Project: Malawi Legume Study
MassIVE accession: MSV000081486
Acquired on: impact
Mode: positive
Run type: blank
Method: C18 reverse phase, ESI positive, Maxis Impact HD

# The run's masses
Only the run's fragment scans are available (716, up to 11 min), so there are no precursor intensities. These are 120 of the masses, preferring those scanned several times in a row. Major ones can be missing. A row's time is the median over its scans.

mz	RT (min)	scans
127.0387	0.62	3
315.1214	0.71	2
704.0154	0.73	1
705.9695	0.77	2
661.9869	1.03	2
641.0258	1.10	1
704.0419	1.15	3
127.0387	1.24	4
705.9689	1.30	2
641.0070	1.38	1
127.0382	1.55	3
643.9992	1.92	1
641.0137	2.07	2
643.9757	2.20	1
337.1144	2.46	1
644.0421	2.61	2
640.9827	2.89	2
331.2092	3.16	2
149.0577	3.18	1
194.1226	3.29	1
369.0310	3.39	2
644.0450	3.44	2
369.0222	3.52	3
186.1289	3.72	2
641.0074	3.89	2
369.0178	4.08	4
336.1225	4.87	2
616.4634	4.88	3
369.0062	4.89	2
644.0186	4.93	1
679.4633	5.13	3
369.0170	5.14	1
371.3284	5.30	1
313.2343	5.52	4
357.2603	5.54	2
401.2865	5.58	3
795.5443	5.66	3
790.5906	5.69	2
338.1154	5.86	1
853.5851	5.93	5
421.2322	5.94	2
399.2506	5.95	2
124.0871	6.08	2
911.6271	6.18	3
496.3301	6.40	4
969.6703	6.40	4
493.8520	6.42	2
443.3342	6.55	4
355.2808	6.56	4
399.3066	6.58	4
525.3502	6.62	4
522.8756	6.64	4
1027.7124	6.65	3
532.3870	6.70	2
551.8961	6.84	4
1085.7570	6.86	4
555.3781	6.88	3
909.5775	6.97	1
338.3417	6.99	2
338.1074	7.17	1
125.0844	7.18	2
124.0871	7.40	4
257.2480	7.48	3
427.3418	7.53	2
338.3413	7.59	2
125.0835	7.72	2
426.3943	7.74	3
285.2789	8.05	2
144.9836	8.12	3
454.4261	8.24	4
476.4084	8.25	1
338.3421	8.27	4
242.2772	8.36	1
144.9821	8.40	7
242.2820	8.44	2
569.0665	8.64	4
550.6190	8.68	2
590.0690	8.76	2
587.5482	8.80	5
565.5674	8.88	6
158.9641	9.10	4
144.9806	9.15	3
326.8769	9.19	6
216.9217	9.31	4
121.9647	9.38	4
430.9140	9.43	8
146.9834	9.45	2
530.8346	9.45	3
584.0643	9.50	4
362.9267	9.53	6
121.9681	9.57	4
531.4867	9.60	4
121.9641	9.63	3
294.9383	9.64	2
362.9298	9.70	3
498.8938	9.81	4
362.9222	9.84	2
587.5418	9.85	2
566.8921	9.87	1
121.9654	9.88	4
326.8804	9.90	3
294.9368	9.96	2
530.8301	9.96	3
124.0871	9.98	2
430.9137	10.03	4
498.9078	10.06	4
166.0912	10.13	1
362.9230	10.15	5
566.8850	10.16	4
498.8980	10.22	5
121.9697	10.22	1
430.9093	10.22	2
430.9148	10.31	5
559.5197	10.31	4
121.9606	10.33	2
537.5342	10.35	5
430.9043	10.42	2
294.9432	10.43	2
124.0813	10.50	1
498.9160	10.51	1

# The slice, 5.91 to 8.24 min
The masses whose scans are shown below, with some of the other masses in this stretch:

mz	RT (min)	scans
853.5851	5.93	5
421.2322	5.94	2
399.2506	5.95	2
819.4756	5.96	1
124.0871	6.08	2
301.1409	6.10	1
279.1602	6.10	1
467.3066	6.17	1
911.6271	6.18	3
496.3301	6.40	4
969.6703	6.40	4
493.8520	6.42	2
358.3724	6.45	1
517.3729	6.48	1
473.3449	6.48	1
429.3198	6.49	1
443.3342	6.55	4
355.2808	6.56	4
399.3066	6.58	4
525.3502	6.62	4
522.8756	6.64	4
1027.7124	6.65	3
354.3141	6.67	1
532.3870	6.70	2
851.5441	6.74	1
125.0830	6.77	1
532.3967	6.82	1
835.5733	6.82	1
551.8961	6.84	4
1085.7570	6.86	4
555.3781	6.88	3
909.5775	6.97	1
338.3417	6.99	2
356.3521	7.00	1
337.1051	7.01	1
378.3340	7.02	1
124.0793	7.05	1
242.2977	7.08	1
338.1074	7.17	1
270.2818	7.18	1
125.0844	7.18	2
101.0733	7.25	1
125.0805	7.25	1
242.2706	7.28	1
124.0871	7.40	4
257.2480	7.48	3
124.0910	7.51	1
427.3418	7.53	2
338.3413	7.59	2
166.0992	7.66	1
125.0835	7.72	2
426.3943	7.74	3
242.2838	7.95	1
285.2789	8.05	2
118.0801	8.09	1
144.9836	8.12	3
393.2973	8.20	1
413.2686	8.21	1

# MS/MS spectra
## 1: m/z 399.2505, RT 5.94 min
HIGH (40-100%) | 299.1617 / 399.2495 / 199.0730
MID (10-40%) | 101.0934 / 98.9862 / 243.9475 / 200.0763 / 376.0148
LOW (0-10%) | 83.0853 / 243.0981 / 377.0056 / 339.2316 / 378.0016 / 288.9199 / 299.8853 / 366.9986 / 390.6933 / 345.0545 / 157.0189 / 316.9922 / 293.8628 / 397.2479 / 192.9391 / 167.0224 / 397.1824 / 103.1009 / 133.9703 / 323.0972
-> Likely Tri(butoxyethyl)phosphate, CCCCOCCOP(=O)(OCCOCCCC)OCCOCCCC or a close isomer (C18H39O7P, [M+H]+).
Possible structures for C18H39O7P [M+H]+ (probability):
  43% Tri(butoxyethyl)phosphate, CCCCOCCOP(=O)(OCCOCCCC)OCCOCCCC
  17% tris[1-(2-methylpropoxy)ethyl] phosphate, CC(C)COC(C)OP(=O)(OC(C)OCC(C)C)OC(C)OCC(C)C
  40% not listed
Annotated peaks:
  m/z 339.2316 C16H36O5P+ (C2H4O2 lost)
  m/z 299.1617 C12H28O6P+
  m/z 243.0981 C8H20O6P+
  m/z 199.0730 C6H16O5P+
  m/z 83.0853 C6H11+

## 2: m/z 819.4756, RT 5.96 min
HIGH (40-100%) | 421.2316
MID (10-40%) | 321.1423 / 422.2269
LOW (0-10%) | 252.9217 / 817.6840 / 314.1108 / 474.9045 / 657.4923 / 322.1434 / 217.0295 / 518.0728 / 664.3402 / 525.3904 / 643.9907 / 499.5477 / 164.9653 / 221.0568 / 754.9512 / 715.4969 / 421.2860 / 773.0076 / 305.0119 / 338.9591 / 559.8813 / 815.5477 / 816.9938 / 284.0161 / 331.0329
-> Comes out with scan 1, and the two masses fit one molecule, C18H39O7P, as [M+H]+ there and [2M+Na]+ here. The ion is then C36H78NaO14P2+.
Annotated peaks:
  m/z 525.3904 C27H58O7P+

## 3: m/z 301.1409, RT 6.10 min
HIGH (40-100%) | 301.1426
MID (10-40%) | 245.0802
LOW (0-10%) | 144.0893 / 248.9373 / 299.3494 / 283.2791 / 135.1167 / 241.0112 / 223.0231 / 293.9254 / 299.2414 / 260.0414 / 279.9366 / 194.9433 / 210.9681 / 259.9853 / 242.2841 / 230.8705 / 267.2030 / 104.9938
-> Tentative composition C16H22NaO4+.

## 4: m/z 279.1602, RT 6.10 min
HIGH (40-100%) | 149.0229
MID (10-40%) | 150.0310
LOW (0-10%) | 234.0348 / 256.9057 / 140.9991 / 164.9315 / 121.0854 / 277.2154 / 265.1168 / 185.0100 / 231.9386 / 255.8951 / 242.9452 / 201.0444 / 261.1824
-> Likely formula C16H22O4 ([M+H]+, ion C16H23O4+).
Possible structures for C16H22O4 [M+H]+ (probability):
  17% Dibutyl phthalate, CCCCOC(=O)c1ccccc1C(=O)OCCCC
  3% Diisobutyl phthalate, CC(C)COC(=O)c1ccccc1C(=O)OCC(C)C
  80% not listed
Annotated peaks:
  m/z 149.0229 C8H5O3+
  m/z 121.0854 C5H13O3+

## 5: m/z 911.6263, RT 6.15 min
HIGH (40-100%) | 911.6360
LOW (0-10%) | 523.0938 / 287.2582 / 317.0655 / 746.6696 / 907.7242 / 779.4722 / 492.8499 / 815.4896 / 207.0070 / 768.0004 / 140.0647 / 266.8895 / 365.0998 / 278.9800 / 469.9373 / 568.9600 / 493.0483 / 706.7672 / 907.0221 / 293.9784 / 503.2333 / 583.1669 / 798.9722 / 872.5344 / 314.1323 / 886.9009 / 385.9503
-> Tentative composition C45H92NaO16+. This ion alone may not settle the call.

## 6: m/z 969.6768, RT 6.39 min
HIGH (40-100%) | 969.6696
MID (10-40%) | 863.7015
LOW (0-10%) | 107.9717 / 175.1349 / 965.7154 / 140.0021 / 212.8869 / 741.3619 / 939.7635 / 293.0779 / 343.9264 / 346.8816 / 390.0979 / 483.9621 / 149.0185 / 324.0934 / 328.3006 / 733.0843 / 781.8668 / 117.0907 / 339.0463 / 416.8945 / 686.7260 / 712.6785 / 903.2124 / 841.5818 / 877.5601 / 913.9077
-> Tentative composition C48H98NaO17+. This ion alone may not settle the call.

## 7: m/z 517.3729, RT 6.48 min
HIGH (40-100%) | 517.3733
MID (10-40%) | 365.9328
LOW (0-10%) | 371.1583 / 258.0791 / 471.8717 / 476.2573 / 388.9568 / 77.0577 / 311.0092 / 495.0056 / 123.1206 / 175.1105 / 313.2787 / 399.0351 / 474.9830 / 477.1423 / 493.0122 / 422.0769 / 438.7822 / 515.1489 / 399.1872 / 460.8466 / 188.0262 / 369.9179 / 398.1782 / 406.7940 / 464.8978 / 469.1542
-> Tentative composition C26H54NaO8+. This ion alone may not settle the call.

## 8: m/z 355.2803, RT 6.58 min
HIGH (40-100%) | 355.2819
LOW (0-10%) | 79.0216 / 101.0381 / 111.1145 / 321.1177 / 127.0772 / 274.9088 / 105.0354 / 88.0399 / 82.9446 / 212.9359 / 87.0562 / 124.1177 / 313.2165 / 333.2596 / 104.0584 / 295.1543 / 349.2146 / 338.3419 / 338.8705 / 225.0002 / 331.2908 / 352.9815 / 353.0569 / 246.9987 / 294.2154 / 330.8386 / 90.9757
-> Tentative composition C19H40NaO4+. This ion alone may not settle the call.

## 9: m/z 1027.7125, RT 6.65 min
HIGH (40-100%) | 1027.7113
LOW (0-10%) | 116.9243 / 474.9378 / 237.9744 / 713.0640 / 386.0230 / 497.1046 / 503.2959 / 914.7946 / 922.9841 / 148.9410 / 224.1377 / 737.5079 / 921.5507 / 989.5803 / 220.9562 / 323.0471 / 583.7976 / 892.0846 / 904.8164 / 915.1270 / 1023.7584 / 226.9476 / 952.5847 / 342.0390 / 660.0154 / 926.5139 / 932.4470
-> Tentative composition C51H104NaO18+. This ion alone may not settle the call.

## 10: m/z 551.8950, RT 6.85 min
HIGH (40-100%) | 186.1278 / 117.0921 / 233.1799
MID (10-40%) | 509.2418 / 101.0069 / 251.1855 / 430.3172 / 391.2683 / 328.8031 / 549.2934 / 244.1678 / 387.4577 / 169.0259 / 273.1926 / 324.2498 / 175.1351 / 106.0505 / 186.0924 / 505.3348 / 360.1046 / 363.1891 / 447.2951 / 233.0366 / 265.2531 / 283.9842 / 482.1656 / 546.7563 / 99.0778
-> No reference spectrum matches. No confident formula. By mass alone: 117.0921 C6H13O2+, 106.0505 C3H8NO3+.

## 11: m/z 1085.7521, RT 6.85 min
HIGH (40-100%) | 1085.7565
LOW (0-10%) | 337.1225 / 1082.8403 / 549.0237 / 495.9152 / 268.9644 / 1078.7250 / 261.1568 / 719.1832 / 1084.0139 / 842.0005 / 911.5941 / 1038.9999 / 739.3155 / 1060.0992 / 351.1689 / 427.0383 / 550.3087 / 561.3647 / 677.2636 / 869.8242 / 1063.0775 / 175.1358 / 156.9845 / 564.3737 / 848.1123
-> The ion is C54H110NaO19+. This ion alone may not settle the call.

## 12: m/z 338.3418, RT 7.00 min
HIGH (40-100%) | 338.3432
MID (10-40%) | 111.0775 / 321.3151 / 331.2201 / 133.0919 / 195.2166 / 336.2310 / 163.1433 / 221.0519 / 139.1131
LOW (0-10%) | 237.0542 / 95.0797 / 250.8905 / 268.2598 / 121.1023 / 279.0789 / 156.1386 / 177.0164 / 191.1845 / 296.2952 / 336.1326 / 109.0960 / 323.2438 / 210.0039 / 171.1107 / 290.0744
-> Tentative composition C22H44NO+.

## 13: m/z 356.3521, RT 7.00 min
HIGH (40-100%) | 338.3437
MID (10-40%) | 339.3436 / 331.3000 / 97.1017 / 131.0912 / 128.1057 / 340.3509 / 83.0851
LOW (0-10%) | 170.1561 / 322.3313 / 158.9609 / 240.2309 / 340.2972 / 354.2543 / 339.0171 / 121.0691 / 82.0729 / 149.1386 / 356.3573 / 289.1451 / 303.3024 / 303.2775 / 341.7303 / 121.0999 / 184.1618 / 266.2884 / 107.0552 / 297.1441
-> Likely formula C22H45NO2 ([M+H]+, ion C22H46NO2+).
Annotated peaks:
  m/z 338.3437 C22H44NO+ (H2O lost)
  m/z 303.3024 C22H39+ (2 H2O + NH3 lost)
  m/z 240.2309 C15H30NO+
  m/z 97.1017 C7H13+
  m/z 83.0851 C6H11+

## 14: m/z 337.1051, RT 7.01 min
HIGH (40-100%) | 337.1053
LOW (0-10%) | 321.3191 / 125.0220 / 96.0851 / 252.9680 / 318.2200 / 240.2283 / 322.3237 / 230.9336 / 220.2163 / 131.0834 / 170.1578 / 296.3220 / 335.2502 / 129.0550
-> Tentative composition C18H18NaO5+. A better scan would help confirm this.

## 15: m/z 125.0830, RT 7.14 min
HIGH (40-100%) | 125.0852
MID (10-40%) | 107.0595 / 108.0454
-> Tentative composition C5H9N4+. A better scan would help confirm this.

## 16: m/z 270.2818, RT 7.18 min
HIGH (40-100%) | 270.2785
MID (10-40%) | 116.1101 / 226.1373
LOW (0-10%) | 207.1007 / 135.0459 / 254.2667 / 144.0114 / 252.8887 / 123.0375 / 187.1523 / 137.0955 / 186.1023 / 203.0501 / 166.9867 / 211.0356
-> Tentative composition C17H36NO+. A better scan would help confirm this.

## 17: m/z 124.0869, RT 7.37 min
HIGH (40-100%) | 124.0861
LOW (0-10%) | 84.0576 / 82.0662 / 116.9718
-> Likely formula C6H9N3 ([M+H]+, ion C6H10N3+).

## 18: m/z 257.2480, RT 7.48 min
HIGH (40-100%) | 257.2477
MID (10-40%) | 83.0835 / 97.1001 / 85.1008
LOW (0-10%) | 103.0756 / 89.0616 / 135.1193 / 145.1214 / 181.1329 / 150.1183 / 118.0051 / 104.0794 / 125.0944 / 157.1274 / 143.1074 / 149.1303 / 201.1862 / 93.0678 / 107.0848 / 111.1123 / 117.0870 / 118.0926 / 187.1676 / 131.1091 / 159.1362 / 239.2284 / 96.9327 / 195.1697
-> Likely formula C16H32O2 ([M+H]+, ion C16H33O2+).

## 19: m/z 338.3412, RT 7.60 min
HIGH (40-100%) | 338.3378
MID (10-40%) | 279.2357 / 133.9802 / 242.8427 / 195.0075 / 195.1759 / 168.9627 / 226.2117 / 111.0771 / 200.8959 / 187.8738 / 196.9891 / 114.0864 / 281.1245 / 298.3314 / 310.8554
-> Tentative composition C22H44NO+. A better scan would help confirm this.

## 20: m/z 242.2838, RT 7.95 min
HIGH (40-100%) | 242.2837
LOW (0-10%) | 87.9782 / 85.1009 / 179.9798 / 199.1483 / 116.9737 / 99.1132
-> Tentative composition C16H36N+.

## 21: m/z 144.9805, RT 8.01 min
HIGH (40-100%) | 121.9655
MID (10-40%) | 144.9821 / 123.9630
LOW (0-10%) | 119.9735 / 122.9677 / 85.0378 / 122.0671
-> Tentative composition C2H7ClO3P+. A better scan would help confirm this. Much of the strong signal is not assigned to this ion.

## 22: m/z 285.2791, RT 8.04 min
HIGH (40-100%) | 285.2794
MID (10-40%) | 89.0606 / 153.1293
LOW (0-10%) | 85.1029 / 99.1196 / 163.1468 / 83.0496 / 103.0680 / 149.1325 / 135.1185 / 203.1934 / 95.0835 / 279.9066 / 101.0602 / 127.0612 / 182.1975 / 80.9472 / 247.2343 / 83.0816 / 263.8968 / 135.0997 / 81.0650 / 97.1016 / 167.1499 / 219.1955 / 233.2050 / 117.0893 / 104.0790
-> The ion is C18H37O2+.

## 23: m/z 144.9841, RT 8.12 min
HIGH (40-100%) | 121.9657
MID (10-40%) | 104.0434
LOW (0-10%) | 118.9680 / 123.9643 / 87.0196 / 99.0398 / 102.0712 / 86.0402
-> Tentative composition C5H2N2NaS+. A better scan would help confirm this. Much of the strong signal is not assigned to this ion.

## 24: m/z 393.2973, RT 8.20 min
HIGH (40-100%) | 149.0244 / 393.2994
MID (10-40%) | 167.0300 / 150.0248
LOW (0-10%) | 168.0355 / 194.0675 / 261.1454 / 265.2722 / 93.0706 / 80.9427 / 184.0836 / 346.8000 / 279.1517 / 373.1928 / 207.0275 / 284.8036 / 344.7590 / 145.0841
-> Tentative composition C24H41O4+. A better scan would help confirm this.
Annotated peaks:
  m/z 393.2994 C24H41O4+ (precursor)
  m/z 149.0244 C8H5O3+
  m/z 93.0706 C7H9+

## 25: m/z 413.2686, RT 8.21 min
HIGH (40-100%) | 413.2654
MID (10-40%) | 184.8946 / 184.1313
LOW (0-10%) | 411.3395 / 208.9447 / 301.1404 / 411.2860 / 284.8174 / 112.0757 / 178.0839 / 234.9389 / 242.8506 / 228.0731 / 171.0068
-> Tentative composition C24H38NaO4+. A better scan would help confirm this.

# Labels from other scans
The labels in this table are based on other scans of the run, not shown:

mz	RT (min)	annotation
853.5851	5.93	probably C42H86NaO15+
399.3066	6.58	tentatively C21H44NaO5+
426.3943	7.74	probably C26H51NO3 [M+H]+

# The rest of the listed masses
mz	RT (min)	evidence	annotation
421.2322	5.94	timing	probably [M+Na]+ of the molecule that gives 399.2506 (likely Tri(butoxyethyl)phosphate or an isomer), usually a lab contaminant
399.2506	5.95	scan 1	likely Tri(butoxyethyl)phosphate or an isomer, C18H39O7P [M+H]+, usually a lab contaminant
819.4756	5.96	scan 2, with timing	probably [2M+Na]+ of the molecule that gives 399.2506 (likely Tri(butoxyethyl)phosphate or an isomer), usually a lab contaminant
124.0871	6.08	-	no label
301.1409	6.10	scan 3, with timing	probably [M+Na]+ of the molecule that gives 279.1602 (C16H22O4)
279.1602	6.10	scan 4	probably C16H22O4 [M+H]+
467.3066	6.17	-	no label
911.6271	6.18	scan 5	tentatively C45H92NaO16+
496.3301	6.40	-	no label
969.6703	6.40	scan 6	tentatively C48H98NaO17+
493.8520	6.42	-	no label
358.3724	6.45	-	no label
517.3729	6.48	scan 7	tentatively C26H54NaO8+, in a PEG-type series, so probably a contaminant
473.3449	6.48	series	likely a PEG-type polymer or detergent, one of a series 44.026 Da apart in neutral mass
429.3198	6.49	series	likely a PEG-type polymer or detergent, one of a series 44.026 Da apart in neutral mass
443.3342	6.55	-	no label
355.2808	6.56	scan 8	tentatively C19H40NaO4+
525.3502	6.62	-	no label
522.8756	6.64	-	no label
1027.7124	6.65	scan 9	tentatively C51H104NaO18+
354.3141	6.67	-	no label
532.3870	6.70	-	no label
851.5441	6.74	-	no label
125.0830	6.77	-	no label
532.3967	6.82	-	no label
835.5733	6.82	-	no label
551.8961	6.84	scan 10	no label
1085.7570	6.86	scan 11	probably C54H110NaO19+
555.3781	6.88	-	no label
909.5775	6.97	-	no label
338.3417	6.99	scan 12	tentatively C22H44NO+
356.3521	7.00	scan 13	probably C22H45NO2 [M+H]+
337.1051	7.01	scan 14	tentatively C18H18NaO5+
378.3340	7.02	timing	probably [M+Na]+ of the molecule that gives 356.3521 (C22H45NO2)
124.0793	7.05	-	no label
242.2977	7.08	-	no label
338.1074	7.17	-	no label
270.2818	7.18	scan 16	tentatively C17H36NO+
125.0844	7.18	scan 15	tentatively C5H9N4+
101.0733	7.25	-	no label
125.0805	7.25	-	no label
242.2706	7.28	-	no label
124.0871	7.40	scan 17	probably C6H9N3 [M+H]+
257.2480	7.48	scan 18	probably C16H32O2 [M+H]+
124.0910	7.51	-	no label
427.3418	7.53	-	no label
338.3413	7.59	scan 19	tentatively C22H44NO+
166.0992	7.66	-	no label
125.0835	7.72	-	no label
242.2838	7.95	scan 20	tentatively C16H36N+
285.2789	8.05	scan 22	probably C18H37O2+
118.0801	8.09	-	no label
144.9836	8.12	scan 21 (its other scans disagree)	tentatively C2H7ClO3P+ (the spectrum may be mixed)
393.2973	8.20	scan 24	tentatively C24H41O4+
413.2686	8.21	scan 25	tentatively C24H38NaO4+

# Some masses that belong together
- At 5.95 min, 3 masses probably come from one molecule, likely Tri(butoxyethyl)phosphate or an isomer (C18H39O7P), usually a lab contaminant: 399.2506 [M+H]+, 421.2322 [M+Na]+ and 819.4756 [2M+Na]+.
- At 6.10 min, 2 masses probably come from one molecule, C16H22O4: 279.1602 [M+H]+ and 301.1409 [M+Na]+.
- At 7.00 min, 2 masses probably come from one molecule, C22H45NO2: 356.3521 [M+H]+ and 378.3340 [M+Na]+.